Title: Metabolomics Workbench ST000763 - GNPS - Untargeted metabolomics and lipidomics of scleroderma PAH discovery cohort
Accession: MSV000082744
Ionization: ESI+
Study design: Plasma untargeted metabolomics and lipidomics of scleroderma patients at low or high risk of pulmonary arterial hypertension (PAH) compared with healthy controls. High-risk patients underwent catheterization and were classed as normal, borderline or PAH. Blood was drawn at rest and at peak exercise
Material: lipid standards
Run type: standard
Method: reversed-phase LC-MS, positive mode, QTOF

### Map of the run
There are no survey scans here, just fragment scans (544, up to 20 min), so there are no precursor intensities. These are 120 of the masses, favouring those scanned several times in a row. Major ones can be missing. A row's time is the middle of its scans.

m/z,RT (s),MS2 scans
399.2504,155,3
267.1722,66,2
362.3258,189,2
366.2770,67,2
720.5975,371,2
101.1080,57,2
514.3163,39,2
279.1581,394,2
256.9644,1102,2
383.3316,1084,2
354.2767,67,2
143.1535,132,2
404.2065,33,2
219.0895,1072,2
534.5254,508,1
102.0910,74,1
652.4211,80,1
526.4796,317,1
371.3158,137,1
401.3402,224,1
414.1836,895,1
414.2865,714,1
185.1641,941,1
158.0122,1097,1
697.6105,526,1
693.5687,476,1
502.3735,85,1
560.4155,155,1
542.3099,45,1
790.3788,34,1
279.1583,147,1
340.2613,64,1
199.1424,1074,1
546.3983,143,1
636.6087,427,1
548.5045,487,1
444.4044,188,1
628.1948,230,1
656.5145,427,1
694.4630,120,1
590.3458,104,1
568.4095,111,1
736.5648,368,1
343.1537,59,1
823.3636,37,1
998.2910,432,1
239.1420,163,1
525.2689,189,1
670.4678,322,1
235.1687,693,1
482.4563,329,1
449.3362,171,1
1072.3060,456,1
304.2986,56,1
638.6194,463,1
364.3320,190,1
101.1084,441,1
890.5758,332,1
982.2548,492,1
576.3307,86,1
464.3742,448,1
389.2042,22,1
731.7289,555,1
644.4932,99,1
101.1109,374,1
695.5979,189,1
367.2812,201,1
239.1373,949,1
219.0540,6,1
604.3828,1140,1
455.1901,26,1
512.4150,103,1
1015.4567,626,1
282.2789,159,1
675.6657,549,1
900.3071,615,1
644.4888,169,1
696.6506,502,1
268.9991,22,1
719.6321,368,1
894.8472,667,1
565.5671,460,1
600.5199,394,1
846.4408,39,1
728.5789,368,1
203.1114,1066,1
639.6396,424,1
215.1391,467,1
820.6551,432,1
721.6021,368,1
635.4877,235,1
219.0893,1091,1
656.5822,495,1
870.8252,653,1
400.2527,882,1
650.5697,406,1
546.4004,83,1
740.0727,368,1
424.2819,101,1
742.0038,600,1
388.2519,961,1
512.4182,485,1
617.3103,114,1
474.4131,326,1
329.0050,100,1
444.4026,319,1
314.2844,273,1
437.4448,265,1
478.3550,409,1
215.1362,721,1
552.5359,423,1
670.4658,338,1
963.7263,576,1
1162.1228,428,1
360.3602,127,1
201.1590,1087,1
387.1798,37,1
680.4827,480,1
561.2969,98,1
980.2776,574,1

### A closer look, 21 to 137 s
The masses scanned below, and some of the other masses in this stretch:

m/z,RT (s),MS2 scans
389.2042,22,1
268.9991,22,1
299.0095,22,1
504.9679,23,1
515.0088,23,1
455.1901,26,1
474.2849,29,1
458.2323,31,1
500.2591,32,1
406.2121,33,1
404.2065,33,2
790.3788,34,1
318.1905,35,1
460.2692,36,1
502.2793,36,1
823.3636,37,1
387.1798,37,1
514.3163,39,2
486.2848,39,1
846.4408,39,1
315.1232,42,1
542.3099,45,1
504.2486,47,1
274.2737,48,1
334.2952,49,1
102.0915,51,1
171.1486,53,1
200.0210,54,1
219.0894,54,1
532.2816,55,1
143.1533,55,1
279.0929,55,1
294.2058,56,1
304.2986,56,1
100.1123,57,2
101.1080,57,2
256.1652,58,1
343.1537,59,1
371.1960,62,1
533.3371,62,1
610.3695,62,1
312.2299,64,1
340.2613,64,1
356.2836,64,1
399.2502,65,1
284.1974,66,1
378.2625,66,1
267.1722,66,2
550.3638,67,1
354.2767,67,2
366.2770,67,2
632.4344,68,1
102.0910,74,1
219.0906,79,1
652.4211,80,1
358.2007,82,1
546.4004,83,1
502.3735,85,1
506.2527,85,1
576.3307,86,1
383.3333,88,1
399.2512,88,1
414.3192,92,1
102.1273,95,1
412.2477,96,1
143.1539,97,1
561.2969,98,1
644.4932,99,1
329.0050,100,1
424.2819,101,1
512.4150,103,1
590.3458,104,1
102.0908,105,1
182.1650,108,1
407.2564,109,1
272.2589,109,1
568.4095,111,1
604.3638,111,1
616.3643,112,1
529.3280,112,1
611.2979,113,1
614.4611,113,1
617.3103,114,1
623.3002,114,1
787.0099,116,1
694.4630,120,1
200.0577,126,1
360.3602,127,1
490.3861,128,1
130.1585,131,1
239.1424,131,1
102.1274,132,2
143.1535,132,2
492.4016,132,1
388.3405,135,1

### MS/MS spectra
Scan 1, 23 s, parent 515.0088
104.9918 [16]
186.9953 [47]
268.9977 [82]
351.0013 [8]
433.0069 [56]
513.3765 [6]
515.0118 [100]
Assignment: Likely salt cluster ion: C12H18O12Na7+. Confidence 0.92.

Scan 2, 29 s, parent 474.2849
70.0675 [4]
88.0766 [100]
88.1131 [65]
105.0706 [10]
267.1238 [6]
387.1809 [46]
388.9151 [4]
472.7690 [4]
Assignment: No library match. Tentative formulas, best first: C27H40NO6+, score 0.54. If C27H40NO6+: fragments: 387.1809 C22H27O6+, 267.1238 C14H19O5+, 105.0706 C8H9+, 88.1131 C5H14N+, 88.0766 C4H10NO+.

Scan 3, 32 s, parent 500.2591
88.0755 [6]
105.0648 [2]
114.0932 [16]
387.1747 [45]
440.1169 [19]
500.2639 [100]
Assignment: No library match. No formula scored well. By mass alone: 105.0648 C3H9N2O2+, 88.0755 C4H10NO+.

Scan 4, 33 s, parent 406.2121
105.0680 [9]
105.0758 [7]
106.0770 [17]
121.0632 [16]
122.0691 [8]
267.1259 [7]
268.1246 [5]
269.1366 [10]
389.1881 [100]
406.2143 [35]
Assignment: Ion formula probably C22H30NO6+. What was isolated is the M+2 isotope of that ion.

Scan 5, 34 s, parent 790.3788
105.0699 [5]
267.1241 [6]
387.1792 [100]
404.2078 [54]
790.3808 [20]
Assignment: Ion formula probably C44H56NO12+. Another ion of the same compound would help confirm this. Confidence 0.73.
Fragment ions:
- m/z 105.0699 C8H9+
- m/z 267.1241 C14H19O5+
- m/z 387.1792 C22H27O6+
- m/z 404.2078 C22H30NO6+
- m/z 790.3808 C44H56NO12+ precursor

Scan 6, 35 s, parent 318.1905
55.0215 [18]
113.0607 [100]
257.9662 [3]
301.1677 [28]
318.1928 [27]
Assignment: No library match. Tentative formulas, best first: C15H28NO6+, score 0.68. By mass alone: 113.0607 C6H9O2+.

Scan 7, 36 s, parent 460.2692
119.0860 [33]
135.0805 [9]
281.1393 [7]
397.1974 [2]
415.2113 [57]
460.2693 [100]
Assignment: Ion formula probably C26H38NO6+. Confidence 0.59.
Fragment ions:
- m/z 119.0860 C9H11+
- m/z 135.0805 C9H11O+
- m/z 281.1393 C15H21O5+
- m/z 415.2113 C24H31O6+
- m/z 460.2693 C26H38NO6+ precursor

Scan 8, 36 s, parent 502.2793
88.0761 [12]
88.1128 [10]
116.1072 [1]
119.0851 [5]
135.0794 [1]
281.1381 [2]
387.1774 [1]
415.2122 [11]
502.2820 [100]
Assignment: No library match. Tentative formulas, best first: C28H40NO7+, score 0.67; C26H41NNaO7+, score 0.12. If C28H40NO7+: peaks explained: 415.2122 C24H31O6+, 281.1381 C15H21O5+, 135.0794 C9H11O+, 119.0851 C9H11+.

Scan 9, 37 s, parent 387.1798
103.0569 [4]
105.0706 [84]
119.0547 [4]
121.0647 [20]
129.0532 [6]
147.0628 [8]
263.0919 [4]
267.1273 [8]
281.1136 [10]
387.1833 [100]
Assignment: C22H27O6+; most likely C22H26O6 as [M+H]+. No structure assigned. Confidence 0.88.
Ranked candidates for C22H26O6 [M+H]+:
- Cc1ccc(C2OC3COC(c4ccc(C)cc4)OC3C(C(O)CO)O2)cc1, p=0.51
- Cc1ccc(C2OCC(C3OC(c4ccc(C)cc4)OC3C(O)CO)O2)cc1, p=0.05
- Cc1ccc(C2OCC(C(O)C(O)C3COC(c4ccc(C)cc4)O3)O2)cc1, p=0.04
- something else, p=0.40
Fragment ions:
- m/z 105.0706 C8H9+
- m/z 121.0647 C8H9O+
- m/z 263.0919 C14H15O5+
- m/z 387.1833 C22H27O6+ precursor

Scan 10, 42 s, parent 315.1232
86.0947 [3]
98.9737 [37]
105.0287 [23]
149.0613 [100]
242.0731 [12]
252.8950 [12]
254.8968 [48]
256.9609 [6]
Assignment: The ion is C18H19O5+. This scan alone may not settle the call.

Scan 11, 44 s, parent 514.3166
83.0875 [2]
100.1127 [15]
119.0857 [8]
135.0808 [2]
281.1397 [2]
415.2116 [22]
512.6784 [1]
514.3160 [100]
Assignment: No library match. Tentative formulas, best first: C30H44NO6+, score 0.42. By mass alone: 119.0857 C9H11+, 100.1127 C6H14N+.

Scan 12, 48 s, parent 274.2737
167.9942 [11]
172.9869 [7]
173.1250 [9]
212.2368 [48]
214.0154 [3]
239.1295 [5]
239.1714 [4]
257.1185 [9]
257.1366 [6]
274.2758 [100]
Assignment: The ion is C16H36NO2+. Confidence 0.95.
Fragment ions:
- m/z 212.2368 C14H30N+
- m/z 274.2758 C16H36NO2+ precursor

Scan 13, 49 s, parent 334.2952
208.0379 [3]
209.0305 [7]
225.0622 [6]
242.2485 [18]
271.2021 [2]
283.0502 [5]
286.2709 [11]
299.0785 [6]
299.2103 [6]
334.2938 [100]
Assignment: Ion formula probably C18H40NO4+. This scan alone may not settle the call.

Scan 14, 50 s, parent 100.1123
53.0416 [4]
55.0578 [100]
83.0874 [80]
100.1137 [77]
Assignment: The ion is C6H14N+.

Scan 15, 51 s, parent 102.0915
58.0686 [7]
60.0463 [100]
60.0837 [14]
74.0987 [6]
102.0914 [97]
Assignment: Ion formula probably C5H12NO+.

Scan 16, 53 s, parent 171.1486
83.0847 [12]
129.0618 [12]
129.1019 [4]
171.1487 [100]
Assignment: C9H19N2O+; most likely C9H18N2O as [M+H]+. No structure assigned. Confidence 0.89. Likely class: Carboxylic acids and derivatives.
Fragment ions:
- m/z 83.0847 C6H11+
- m/z 129.1019 C6H13N2O+
- m/z 171.1487 C9H19N2O+ precursor

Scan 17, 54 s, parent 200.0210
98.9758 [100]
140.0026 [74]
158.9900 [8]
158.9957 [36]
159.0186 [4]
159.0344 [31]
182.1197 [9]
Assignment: Likely calcium adduct ion: CaC6H10NO4+. Confidence 0.80.

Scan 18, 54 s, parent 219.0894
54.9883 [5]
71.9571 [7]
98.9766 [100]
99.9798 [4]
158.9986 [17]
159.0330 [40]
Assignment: Likely metal adduct ion. Confidence 0.71.

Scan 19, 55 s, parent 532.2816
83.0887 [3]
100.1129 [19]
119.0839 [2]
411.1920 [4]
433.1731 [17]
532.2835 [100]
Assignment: Ion formula probably C30H35N7NaO+. Confidence 0.61.
Ranked candidates for C30H35N7O [M+Na]+:
- CNCCCCCn1cncc1-c1ncc(-c2ncc(-c3ccc(OC)cc3)n2C)n1Cc1ccccc1, p=0.40
- something else, p=0.60
Fragment ions:
- m/z 100.1129 C6H14N+
- m/z 433.1731 C24H22N6NaO+
- m/z 532.2835 C30H35N7NaO+ precursor

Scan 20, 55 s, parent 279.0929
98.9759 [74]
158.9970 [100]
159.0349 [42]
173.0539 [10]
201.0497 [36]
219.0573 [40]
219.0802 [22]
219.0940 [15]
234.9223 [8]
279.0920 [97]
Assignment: The ion is C18H16OP+. Some main peaks are unassigned, so the spectrum may be mixed.

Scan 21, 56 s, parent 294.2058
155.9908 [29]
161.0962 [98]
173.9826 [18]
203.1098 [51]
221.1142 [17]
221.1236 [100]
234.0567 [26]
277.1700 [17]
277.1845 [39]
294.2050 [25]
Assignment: The ion is C17H28NO3+. Some main peaks are unassigned, so the spectrum may be mixed.

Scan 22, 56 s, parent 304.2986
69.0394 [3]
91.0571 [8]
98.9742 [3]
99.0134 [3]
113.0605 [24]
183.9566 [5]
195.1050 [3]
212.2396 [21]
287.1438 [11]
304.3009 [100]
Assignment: Ion formula probably C21H38N+. This scan alone may not settle the call.

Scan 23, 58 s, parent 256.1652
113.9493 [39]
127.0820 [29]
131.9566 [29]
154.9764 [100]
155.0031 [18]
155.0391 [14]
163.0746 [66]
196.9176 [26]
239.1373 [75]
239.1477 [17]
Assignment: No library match. No formula scored well.

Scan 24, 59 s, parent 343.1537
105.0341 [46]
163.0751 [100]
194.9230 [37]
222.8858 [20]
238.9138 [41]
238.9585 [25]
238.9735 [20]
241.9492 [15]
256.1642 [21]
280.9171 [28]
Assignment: Tentatively Di(propylene glycol) dibenzoate, CC(COCC(C)OC(=O)c1ccccc1)OC(=O)c1ccccc1 (C20H22O5, [M+H]+). Some main peaks are unassigned, so the spectrum may be mixed.

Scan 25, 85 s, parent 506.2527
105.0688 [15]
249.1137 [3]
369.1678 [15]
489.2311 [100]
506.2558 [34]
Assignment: Ion formula probably C30H36NO6+. Confidence 0.57.
Fragment ions:
- m/z 105.0688 C8H9+
- m/z 369.1678 C22H25O5+
- m/z 489.2311 C30H33O6+
- m/z 506.2558 C30H36NO6+ precursor

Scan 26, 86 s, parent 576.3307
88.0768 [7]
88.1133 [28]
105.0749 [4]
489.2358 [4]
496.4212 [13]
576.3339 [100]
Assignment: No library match. No formula scored well. By mass alone: 88.1133 C5H14N+, 88.0768 C4H10NO+.

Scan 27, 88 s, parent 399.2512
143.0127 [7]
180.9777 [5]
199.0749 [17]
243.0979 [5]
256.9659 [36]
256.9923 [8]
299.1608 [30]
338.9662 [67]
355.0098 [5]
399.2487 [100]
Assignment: Ion formula probably C18H40O7P+.

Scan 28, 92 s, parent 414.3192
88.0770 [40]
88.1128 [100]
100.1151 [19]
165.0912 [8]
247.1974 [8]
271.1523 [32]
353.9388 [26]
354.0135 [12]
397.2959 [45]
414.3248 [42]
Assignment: Ion formula probably C23H44NO5+. This scan alone may not settle the call. Confidence 0.90.
Fragment ions:
- m/z 165.0912 C10H13O2+
- m/z 271.1523 C14H23O5+
- m/z 397.2959 C23H41O5+
- m/z 414.3248 C23H44NO5+ precursor

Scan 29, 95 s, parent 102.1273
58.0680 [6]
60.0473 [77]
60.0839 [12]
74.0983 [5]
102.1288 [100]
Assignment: Ion formula probably C6H16N+.

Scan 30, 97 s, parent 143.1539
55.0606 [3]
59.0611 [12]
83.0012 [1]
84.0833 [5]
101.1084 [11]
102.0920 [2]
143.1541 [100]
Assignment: C8H19N2+; most likely C8H18N2 as [M+H]+. No structure assigned. Confidence 0.87. Likely class: Organonitrogen compounds.
Ranked candidates for C8H18N2 [M+H]+:
- N,N'-di(propan-2-yl)ethene-1,2-diamine, CC(C)NC=CNC(C)C, p=0.06
- N,N'-di(propan-2-yl)ethanimidamide, CC(=NC(C)C)NC(C)C, p=0.06
- something else, p=0.88
Fragment ions:
- m/z 59.0611 C2H7N2+
- m/z 101.1084 C5H13N2+
- m/z 143.1541 C8H19N2+ precursor

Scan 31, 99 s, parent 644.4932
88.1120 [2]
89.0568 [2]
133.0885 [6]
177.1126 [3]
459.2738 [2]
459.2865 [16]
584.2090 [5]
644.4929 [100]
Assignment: Ion formula probably C32H70NO11+. This spectrum alone may not be enough to confirm it.

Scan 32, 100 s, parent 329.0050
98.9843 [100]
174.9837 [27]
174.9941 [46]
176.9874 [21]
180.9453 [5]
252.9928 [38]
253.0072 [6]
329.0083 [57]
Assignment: Likely inorganic or metal-containing ion. Confidence 0.80.

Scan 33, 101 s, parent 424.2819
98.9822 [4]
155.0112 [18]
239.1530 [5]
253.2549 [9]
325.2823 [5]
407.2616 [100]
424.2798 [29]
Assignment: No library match. Tentative formulas, best first: C27H38NO3+, score 0.15.

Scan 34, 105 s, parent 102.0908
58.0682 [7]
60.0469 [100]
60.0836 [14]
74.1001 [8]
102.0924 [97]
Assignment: Ion formula probably C5H12NO+.

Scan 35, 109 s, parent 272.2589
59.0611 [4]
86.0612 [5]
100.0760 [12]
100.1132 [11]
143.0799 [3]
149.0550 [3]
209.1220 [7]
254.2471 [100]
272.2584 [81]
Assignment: C16H34NO2+; most likely C16H33NO2 as [M+H]+. No structure assigned. Confidence 0.78.
Ranked candidates for C16H33NO2 [M+H]+:
- CCCCCCCCCCCCN1CCOC(O)C1 (in silico), p=0.11
- something else, p=0.89
Fragment ions:
- m/z 86.0612 C4H8NO+
- m/z 100.0760 C5H10NO+
- m/z 100.1132 C6H14N+
- m/z 254.2471 C16H32NO+
- m/z 272.2584 C16H34NO2+ precursor

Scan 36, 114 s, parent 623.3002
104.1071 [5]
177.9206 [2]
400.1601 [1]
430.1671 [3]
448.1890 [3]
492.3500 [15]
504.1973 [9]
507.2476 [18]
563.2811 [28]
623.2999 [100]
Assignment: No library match. No formula scored well. Losses from the precursor: C2H4O2 to 563.2811. By mass alone: 104.1071 C5H14NO+. Often a marker: 104.1071 (choline); isomers are possible.

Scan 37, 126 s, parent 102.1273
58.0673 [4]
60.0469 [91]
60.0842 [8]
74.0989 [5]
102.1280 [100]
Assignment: Ion formula probably C6H16N+.

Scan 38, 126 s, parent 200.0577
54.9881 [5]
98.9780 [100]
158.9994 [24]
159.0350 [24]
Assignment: Likely calcium adduct ion: CaC7H14NO3+. Confidence 0.58.

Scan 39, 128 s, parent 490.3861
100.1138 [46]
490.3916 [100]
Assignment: Ion formula probably C30H52NO4+. This scan alone may not settle the call.

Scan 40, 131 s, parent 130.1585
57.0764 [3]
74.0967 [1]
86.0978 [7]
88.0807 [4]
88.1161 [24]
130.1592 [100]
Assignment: Ion formula probably C8H20N+. This scan alone may not settle the call.

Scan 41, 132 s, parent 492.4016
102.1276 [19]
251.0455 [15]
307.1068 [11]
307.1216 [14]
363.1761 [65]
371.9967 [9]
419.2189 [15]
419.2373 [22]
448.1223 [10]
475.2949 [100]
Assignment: Ion formula probably C28H55NNaO4+. Another ion of the same compound would help confirm this.

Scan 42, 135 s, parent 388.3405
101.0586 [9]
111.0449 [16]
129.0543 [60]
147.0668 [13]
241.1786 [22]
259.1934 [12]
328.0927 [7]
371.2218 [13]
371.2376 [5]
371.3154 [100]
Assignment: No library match. Tentative formulas, best first: C22H46NO4+, score 0.83. If C22H46NO4+: fragment formulas: 371.3154 C22H43O4+, 129.0543 C6H9O3+, 111.0449 C6H7O2+. Losses from the precursor: NH3 to 371.3154.

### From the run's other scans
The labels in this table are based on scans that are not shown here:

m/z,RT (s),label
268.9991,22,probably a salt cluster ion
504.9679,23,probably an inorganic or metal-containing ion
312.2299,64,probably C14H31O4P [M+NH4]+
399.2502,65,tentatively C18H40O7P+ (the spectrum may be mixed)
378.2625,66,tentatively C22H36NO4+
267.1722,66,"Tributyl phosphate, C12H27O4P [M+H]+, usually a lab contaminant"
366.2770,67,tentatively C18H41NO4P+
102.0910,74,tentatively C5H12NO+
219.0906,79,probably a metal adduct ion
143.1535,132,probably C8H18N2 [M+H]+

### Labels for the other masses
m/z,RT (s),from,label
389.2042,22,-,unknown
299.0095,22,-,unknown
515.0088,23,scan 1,probably a salt cluster ion
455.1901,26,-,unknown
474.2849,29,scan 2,unknown
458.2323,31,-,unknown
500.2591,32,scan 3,unknown
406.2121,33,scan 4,perhaps an isotope peak of C22H30NO6+
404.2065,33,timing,probably [M+NH4]+ of the molecule that gives 387.1798 (C22H26O6)
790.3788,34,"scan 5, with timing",probably [2M+NH4]+ of the molecule that gives 387.1798 (C22H26O6)
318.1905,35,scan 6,unknown
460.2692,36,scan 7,tentatively C26H38NO6+
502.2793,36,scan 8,unknown
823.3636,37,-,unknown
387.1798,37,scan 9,probably C22H26O6 [M+H]+
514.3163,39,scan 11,unknown
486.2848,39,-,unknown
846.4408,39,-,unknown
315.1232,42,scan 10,probably C18H19O5+
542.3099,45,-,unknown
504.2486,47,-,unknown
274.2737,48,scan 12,C16H36NO2+
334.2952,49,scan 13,tentatively C18H40NO4+
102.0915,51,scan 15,tentatively C5H12NO+
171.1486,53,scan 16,probably C9H18N2O [M+H]+
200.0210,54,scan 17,probably a calcium adduct ion
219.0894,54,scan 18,probably a metal adduct ion
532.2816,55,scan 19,tentatively C30H35N7NaO+
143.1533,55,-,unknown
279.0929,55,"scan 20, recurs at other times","probably C18H16OP+ (the spectrum may be mixed) (perhaps background, or a peak's tail)"
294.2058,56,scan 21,probably C17H28NO3+ (the spectrum may be mixed)
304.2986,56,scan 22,tentatively C21H38N+
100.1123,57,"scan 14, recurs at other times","probably C6H14N+ (perhaps background, or a peak's tail)"
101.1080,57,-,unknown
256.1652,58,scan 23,unknown
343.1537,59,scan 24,"tentatively Di(propylene glycol) dibenzoate, C20H22O5 [M+H]+ (the spectrum may be mixed), usually a lab contaminant"
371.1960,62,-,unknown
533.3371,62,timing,"probably [2M+H]+ of the molecule that gives 267.1722 (Tributyl phosphate), usually a lab contaminant"
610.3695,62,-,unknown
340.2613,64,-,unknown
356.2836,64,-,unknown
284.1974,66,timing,"probably [M+NH4]+ of the molecule that gives 267.1722 (Tributyl phosphate), usually a lab contaminant"
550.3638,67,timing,"probably [2M+NH4]+ of the molecule that gives 267.1722 (Tributyl phosphate), usually a lab contaminant"
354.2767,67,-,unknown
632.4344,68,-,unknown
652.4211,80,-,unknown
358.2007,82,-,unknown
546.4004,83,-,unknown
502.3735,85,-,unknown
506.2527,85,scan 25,tentatively C30H36NO6+
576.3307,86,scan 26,unknown
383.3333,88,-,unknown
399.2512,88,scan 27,tentatively C18H40O7P+
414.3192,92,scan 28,tentatively C23H44NO5+
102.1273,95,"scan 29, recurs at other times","tentatively C6H16N+ (perhaps background, or a peak's tail)"
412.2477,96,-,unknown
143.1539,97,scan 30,probably C8H18N2 [M+H]+
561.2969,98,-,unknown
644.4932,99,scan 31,tentatively C32H70NO11+
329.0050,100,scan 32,probably an inorganic or metal-containing ion
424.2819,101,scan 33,unknown
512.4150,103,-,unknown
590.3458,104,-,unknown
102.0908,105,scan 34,tentatively C5H12NO+
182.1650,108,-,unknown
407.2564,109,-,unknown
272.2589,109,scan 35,probably C16H33NO2 [M+H]+
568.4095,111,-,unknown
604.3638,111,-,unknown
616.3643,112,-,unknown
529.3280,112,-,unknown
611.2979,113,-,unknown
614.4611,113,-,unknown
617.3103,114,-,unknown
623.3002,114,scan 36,unknown
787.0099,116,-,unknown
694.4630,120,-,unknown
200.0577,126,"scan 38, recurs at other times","probably a calcium adduct ion (perhaps background, or a peak's tail)"
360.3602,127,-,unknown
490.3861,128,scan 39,tentatively C30H52NO4+
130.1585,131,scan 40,tentatively C8H20N+
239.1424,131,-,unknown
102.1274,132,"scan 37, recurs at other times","tentatively C6H16N+ (perhaps background, or a peak's tail)"
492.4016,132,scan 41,tentatively C28H55NNaO4+
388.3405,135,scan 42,unknown

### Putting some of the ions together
- At 37 s, 3 masses probably come from one molecule, C22H26O6: 387.1798 [M+H]+, 404.2065 [M+NH4]+ and 790.3788 [2M+NH4]+.
- At 66 s, 4 masses probably come from one molecule, Tributyl phosphate (C12H27O4P), usually a lab contaminant: 267.1722 [M+H]+, 284.1974 [M+NH4]+, 533.3371 [2M+H]+ and 550.3638 [2M+NH4]+.